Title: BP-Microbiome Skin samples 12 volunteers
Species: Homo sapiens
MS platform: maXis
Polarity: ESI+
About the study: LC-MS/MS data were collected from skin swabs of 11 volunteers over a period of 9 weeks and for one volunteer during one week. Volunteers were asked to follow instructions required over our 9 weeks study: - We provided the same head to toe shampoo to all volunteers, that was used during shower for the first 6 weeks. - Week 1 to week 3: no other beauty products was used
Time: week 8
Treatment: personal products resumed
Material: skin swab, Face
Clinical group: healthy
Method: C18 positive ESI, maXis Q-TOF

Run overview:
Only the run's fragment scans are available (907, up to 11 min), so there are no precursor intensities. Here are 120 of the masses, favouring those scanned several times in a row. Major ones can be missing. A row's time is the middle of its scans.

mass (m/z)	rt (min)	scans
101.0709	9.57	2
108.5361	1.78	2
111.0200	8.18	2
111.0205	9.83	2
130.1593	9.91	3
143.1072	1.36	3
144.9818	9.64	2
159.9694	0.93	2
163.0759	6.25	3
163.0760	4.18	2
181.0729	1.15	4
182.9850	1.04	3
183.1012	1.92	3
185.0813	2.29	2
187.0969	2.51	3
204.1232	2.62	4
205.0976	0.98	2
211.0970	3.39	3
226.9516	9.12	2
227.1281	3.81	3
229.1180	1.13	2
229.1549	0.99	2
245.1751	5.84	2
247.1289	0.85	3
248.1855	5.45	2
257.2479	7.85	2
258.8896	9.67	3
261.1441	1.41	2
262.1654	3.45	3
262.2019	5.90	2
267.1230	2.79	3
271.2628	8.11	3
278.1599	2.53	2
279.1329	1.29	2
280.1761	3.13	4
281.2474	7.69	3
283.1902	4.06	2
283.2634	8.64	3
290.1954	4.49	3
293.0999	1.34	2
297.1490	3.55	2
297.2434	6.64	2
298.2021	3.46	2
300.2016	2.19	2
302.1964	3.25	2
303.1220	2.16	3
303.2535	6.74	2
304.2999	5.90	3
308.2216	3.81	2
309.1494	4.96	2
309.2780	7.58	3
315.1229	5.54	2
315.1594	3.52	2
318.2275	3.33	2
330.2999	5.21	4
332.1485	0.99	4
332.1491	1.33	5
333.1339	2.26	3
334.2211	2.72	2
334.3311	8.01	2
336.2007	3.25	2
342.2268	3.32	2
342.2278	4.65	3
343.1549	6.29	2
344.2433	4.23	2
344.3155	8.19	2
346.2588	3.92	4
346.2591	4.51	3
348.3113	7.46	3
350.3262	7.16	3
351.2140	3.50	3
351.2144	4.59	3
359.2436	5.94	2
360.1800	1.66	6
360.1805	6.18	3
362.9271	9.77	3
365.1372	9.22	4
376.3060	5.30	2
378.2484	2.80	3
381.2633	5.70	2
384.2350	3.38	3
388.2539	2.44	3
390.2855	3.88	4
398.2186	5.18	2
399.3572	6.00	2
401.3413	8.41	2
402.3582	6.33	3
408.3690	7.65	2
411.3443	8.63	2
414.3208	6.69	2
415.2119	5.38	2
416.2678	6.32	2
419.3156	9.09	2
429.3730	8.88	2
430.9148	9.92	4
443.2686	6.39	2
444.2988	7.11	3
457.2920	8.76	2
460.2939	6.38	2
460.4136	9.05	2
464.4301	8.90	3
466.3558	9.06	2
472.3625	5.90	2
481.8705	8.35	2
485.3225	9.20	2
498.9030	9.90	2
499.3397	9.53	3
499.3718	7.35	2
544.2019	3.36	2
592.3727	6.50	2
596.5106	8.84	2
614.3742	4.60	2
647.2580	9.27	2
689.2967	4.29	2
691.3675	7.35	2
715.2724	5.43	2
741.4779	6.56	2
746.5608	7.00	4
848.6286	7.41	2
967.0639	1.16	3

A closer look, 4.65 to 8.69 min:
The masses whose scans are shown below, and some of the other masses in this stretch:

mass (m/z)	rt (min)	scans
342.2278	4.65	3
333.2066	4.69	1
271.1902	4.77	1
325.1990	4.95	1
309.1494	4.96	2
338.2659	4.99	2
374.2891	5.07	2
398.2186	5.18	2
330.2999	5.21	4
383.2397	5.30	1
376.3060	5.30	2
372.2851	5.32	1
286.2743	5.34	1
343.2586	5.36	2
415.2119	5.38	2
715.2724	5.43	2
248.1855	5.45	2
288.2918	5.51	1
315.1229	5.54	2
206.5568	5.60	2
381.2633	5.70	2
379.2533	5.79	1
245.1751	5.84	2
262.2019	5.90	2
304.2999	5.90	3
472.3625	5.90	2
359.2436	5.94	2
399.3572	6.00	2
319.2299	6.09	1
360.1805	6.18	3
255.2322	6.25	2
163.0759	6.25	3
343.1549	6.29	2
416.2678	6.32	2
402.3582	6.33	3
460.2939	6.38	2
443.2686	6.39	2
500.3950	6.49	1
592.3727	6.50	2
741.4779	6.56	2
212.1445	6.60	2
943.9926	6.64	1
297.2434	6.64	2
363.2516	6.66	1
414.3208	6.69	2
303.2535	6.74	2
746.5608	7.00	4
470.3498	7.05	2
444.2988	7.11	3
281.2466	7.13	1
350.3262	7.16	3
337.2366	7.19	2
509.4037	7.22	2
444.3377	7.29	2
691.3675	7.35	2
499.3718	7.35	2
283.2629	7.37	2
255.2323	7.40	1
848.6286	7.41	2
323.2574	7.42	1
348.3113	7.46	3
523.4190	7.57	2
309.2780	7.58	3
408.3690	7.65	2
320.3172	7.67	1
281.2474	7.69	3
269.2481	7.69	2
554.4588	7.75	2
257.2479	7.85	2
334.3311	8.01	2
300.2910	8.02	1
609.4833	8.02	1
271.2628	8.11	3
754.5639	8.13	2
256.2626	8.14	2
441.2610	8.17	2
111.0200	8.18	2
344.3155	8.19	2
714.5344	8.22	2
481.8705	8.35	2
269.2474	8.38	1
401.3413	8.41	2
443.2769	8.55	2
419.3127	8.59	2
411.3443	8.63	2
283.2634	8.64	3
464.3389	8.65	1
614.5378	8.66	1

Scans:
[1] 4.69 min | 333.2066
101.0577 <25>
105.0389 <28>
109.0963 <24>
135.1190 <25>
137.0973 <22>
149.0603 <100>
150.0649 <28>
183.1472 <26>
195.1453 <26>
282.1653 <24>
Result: Tentative composition C20H29O4+. Much of the strong signal is not assigned to this ion.

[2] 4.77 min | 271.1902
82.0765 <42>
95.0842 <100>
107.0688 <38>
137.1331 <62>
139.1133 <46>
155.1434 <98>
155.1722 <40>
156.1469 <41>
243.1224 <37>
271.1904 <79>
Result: Tentative composition C15H27O4+. Much of the strong signal is not assigned to this ion.

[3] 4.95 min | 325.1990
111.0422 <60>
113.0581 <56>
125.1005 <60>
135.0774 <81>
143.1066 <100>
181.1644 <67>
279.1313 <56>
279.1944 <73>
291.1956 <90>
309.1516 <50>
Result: Tentative composition C16H30NaO5+. Another ion of the same compound would help confirm this. Much of the strong signal is not assigned to this ion.

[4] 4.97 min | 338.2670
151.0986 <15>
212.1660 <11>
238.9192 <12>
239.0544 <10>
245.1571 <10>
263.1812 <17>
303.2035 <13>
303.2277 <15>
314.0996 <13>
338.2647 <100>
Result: Tentative composition C18H37NNaO3+. Another ion of the same compound would help confirm this.

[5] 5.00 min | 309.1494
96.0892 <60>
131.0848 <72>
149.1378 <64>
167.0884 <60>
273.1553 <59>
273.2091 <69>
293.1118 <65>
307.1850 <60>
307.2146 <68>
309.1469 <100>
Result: Tentative composition C20H21O3+. A better scan would help confirm this. Much of the strong signal is not assigned to this ion.

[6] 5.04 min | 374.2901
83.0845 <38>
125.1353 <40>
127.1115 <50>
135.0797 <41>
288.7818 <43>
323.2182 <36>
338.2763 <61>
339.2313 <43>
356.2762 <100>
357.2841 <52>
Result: Tentative composition C20H40NO5+. Much of the strong signal is not assigned to this ion.

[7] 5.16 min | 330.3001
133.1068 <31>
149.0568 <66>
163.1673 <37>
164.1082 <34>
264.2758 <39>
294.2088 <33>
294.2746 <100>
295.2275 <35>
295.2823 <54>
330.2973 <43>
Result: Tentative composition C19H40NO3+. A better scan would help confirm this. Much of the strong signal is not assigned to this ion.

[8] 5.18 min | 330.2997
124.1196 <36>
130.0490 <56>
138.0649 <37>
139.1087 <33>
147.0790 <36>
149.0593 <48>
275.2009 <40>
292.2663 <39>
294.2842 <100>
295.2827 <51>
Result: No formula scored well. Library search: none.

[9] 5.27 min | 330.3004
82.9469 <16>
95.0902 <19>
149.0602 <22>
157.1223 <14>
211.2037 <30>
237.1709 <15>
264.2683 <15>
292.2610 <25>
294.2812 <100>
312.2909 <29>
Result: Tentative composition C19H40NO3+. Much of the strong signal is not assigned to this ion.

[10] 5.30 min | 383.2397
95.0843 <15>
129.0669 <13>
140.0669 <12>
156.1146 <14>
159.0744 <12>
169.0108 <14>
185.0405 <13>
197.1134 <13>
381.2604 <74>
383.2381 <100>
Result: No formula scored well. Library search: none.

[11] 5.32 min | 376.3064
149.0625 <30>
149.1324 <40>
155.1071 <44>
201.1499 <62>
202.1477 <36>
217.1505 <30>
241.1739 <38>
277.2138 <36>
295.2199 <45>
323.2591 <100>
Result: Tentative composition C20H42NO5+. A better scan would help confirm this. Much of the strong signal is not assigned to this ion.

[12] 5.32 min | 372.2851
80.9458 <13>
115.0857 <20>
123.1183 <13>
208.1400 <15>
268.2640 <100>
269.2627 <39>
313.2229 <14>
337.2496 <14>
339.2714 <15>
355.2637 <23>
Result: Likely formula C19H37N3O4 ([M+H]+, ion C19H38N3O4+). A better scan would help confirm this.
Peak assignments: m/z 337.2496 C19H33N2O3+ loss of H2O + NH3 | m/z 268.2640 C17H34NO+ | m/z 115.0857 C5H11N2O+

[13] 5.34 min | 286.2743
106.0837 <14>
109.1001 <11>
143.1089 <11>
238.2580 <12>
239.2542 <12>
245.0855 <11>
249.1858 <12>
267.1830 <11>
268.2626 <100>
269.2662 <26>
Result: The ion is C17H36NO2+.
Peak assignments: m/z 268.2626 C17H34NO+ loss of H2O | m/z 109.1001 C8H13+

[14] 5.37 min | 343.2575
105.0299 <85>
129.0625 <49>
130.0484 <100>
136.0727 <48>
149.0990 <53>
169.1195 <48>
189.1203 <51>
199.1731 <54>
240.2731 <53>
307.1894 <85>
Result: Tentative composition C18H35N2O4+. A better scan would help confirm this. Much of the strong signal is not assigned to this ion.

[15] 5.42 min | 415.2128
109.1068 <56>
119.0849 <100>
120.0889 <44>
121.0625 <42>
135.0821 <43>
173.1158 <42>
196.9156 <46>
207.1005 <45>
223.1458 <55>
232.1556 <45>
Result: Tentative composition C24H31O6+. A better scan would help confirm this. Much of the strong signal is not assigned to this ion.

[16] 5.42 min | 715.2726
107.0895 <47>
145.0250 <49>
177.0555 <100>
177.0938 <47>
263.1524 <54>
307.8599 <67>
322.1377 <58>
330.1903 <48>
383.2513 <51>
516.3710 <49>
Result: Tentative composition C40H43O12+. A better scan would help confirm this. Much of the strong signal is not assigned to this ion.

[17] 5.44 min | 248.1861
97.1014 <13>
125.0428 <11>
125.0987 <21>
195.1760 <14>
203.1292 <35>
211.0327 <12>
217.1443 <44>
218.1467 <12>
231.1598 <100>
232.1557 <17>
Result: Tentative composition C12H26NO4+. A better scan would help confirm this.
Candidates for C12H22O4 [M+NH4]+, with the chance of each: 9-O-ethyl 1-O-methyl nonanedioate, CCOC(=O)CCCCCCCC(=O)OC 15% | ethyl 8-acetyloxyoctanoate, CCOC(=O)CCCCCCCOC(C)=O 3% | other 82%
Peak assignments: m/z 232.1557 C11H22NO4+ loss of CH4 | m/z 231.1598 C12H23O4+ loss of NH3 | m/z 217.1443 C11H21O4+ loss of CH5N | m/z 203.1292 C10H19O4+ loss of C2H7N | m/z 97.1014 C7H13+

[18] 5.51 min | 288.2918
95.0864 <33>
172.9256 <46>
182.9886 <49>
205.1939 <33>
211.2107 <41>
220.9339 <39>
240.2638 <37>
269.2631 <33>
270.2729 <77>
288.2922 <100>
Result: The ion is C17H38NO2+. A better scan would help confirm this. Much of the strong signal is not assigned to this ion.

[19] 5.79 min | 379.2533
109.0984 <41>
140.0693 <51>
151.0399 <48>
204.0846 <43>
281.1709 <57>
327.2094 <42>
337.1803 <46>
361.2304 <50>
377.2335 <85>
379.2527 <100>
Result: Tentative composition C19H36N2NaO4+. Another ion of the same compound would help confirm this.

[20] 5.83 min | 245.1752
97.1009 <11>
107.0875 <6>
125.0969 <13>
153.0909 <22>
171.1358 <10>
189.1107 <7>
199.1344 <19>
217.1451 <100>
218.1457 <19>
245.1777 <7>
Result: Tentatively Diethyl azelate, CCOC(=O)CCCCCCCC(=O)OCC or a related isomer (C13H24O4, [M+H]+). A better scan would help confirm this.
Candidates for C13H24O4 [M+H]+, with the chance of each: Diethyl azelate, CCOC(=O)CCCCCCCC(=O)OCC 18% | diethyl 2-methyloctanedioate, CCOC(=O)CCCCCC(C)C(=O)OCC 5% | other 77%
Peak assignments: m/z 217.1451 C11H21O4+ loss of C2H4 | m/z 199.1344 C11H19O3+ loss of C2H6O | m/z 189.1107 C9H17O4+ loss of C4H8 | m/z 125.0969 C8H13O+ | m/z 97.1009 C7H13+

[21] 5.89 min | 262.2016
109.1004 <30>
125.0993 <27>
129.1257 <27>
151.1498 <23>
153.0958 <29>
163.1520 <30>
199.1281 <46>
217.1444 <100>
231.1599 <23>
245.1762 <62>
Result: Appears at about the same time as scan 20, and together they fit one molecule, C13H24O4, as [M+H]+ there and [M+NH4]+ here. So this ion is probably C13H28NO4+.

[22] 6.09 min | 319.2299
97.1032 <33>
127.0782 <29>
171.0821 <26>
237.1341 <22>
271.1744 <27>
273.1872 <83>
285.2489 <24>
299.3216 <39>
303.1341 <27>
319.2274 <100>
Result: Tentative composition C20H31O3+. A better scan would help confirm this. Much of the strong signal is not assigned to this ion.

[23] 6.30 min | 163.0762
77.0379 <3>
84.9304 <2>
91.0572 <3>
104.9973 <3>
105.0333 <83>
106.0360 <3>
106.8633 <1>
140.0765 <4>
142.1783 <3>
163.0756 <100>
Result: The ion is C10H11O2+. Possibly formed in the source.
Peak assignments: m/z 163.0756 precursor | m/z 105.0333 C7H5O+ loss of C3H6O

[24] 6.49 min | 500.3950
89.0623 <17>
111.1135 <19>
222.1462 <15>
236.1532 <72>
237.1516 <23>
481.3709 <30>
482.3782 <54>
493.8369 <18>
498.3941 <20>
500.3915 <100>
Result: Tentative composition C28H54NO6+. Much of the strong signal is not assigned to this ion.

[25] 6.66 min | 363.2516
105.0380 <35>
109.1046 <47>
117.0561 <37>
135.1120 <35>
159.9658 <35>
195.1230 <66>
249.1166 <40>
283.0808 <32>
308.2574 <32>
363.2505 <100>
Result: Low-mass fragments fit 135.1120 C5H15N2O2+. No formula scored well. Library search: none.

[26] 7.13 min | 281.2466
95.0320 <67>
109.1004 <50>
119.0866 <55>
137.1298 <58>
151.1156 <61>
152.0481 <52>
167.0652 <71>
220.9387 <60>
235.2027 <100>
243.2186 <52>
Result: Tentative composition C18H33O2+. A better scan would help confirm this. Much of the strong signal is not assigned to this ion.

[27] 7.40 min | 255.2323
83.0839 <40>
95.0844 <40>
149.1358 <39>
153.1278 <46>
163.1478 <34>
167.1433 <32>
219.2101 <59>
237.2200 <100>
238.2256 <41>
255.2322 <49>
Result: The ion is C16H31O2+.
Peak assignments: m/z 255.2322 precursor | m/z 237.2200 C16H29O+ loss of H2O | m/z 219.2101 C16H27+ loss of 2 H2O | m/z 167.1433 C11H19O+ loss of C5H12O | m/z 153.1278 C10H17O+ | m/z 95.0844 C7H11+

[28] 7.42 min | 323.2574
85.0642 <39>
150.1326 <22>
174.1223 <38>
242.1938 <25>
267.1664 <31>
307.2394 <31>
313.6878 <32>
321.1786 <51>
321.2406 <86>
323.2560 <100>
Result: Tentative composition C20H35O3+. A better scan would help confirm this.

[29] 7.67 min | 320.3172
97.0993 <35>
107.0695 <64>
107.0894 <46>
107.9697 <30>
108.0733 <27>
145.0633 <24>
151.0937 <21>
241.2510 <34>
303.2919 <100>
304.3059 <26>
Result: The ion is C18H42NO3+. A better scan would help confirm this. Much of the strong signal is not assigned to this ion.

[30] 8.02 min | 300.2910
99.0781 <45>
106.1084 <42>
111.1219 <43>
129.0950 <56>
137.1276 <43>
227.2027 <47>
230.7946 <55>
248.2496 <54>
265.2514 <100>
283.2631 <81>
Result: The ion is C18H38NO2+. Much of the strong signal is not assigned to this ion.

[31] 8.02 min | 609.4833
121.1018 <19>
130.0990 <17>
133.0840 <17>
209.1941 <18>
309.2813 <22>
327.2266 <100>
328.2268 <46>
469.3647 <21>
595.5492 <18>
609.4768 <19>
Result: Low-mass fragments fit 121.1018 C9H13+. No formula scored well. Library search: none.

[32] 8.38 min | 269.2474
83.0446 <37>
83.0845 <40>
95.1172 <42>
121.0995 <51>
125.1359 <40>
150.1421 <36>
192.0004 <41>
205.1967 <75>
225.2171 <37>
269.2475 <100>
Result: Tentative composition C17H33O2+. Much of the strong signal is not assigned to this ion.

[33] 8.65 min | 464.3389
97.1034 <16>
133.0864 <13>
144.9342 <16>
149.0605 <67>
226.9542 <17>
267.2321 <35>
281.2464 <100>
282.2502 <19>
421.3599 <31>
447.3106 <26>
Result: Tentative composition C27H46NO5+.

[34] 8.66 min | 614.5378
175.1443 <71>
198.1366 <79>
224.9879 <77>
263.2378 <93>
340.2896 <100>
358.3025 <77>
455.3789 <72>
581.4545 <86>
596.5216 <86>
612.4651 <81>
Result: Tentative composition C36H72NO6+. A better scan would help confirm this. Much of the strong signal is not assigned to this ion.

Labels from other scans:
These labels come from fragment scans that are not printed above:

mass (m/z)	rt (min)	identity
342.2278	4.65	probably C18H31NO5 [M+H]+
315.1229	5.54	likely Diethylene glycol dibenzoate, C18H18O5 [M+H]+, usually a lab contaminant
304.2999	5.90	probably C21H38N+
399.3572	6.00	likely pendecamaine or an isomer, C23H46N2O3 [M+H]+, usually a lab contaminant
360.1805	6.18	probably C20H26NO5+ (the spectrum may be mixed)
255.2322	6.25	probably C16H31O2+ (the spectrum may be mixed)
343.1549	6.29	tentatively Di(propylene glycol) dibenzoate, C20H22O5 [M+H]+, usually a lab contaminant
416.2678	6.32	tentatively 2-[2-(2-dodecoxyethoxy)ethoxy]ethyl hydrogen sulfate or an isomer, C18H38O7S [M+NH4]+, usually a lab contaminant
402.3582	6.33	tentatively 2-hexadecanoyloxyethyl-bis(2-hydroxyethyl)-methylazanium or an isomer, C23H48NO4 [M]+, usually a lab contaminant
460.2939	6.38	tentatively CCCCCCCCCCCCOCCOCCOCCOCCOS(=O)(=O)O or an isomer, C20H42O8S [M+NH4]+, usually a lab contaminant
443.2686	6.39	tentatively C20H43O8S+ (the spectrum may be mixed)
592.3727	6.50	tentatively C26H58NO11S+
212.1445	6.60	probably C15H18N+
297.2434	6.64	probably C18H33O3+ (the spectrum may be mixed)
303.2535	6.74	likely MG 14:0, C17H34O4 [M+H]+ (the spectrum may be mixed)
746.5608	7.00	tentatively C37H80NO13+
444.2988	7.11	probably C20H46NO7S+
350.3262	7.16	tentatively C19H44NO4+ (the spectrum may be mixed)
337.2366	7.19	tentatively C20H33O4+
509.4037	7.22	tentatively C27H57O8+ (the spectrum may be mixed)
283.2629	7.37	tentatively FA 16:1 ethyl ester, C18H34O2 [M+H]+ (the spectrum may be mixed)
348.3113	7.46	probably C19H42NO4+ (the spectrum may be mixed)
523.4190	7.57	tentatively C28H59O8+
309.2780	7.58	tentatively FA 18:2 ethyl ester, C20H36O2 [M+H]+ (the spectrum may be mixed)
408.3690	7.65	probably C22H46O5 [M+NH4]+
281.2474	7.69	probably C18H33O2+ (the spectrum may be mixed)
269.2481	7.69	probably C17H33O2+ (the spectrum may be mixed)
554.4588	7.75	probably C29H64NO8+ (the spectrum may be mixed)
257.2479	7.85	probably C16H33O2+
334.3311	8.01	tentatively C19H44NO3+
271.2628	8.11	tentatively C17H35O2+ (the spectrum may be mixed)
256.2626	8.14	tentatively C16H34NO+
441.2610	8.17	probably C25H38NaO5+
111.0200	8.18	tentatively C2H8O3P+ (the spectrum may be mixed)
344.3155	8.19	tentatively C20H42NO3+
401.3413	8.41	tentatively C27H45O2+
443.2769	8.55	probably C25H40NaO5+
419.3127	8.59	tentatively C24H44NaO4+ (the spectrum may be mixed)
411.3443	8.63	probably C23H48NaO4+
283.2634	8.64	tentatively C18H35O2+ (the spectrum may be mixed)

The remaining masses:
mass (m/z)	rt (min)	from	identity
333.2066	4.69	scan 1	tentatively C20H29O4+ (the spectrum may be mixed)
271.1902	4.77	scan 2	tentatively C15H27O4+ (the spectrum may be mixed)
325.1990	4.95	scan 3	tentatively C16H30NaO5+ (the spectrum may be mixed)
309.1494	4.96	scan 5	tentatively C20H21O3+ (the spectrum may be mixed)
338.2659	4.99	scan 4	tentatively C18H37NNaO3+
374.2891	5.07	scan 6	tentatively C20H40NO5+ (the spectrum may be mixed)
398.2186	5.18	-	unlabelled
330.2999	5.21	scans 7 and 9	tentatively C19H40NO3+ (the spectrum may be mixed)
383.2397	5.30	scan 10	unlabelled
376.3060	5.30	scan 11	tentatively C20H42NO5+ (the spectrum may be mixed)
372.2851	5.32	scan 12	probably C19H37N3O4 [M+H]+
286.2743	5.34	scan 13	C17H36NO2+
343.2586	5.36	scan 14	tentatively C18H35N2O4+ (the spectrum may be mixed)
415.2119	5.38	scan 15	tentatively C24H31O6+ (the spectrum may be mixed)
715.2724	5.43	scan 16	tentatively C40H43O12+ (the spectrum may be mixed)
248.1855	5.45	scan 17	tentatively C12H26NO4+
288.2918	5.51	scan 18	probably C17H38NO2+ (the spectrum may be mixed)
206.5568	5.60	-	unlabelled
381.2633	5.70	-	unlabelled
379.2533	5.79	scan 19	tentatively C19H36N2NaO4+
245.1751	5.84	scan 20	tentatively Diethyl azelate or an isomer, C13H24O4 [M+H]+, usually a lab contaminant
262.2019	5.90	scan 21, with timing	probably [M+NH4]+ of the molecule that gives 245.1751 (tentatively Diethyl azelate or an isomer), usually a lab contaminant
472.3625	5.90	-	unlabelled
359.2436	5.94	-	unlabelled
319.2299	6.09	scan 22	tentatively C20H31O3+ (the spectrum may be mixed)
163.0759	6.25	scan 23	C10H11O2+
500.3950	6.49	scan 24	tentatively C28H54NO6+ (the spectrum may be mixed)
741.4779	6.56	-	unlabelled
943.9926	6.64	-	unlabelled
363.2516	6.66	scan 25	unlabelled
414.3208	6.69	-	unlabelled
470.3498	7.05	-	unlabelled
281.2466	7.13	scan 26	tentatively C18H33O2+ (the spectrum may be mixed)
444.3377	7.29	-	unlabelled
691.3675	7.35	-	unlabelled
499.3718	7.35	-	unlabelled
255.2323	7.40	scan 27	C16H31O2+
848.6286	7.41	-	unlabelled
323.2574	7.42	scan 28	tentatively C20H35O3+
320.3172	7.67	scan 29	probably C18H42NO3+ (the spectrum may be mixed)
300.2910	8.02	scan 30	probably C18H38NO2+ (the spectrum may be mixed)
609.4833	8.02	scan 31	unlabelled
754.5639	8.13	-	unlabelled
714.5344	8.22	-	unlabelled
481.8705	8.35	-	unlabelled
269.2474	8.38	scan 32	tentatively C17H33O2+ (the spectrum may be mixed)
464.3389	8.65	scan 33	tentatively C27H46NO5+
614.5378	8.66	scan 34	tentatively C36H72NO6+ (the spectrum may be mixed)

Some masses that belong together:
- At 5.84 min, 2 masses probably come from one molecule, tentatively Diethyl azelate or an isomer (C13H24O4), usually a lab contaminant: 245.1751 [M+H]+ and 262.2019 [M+NH4]+.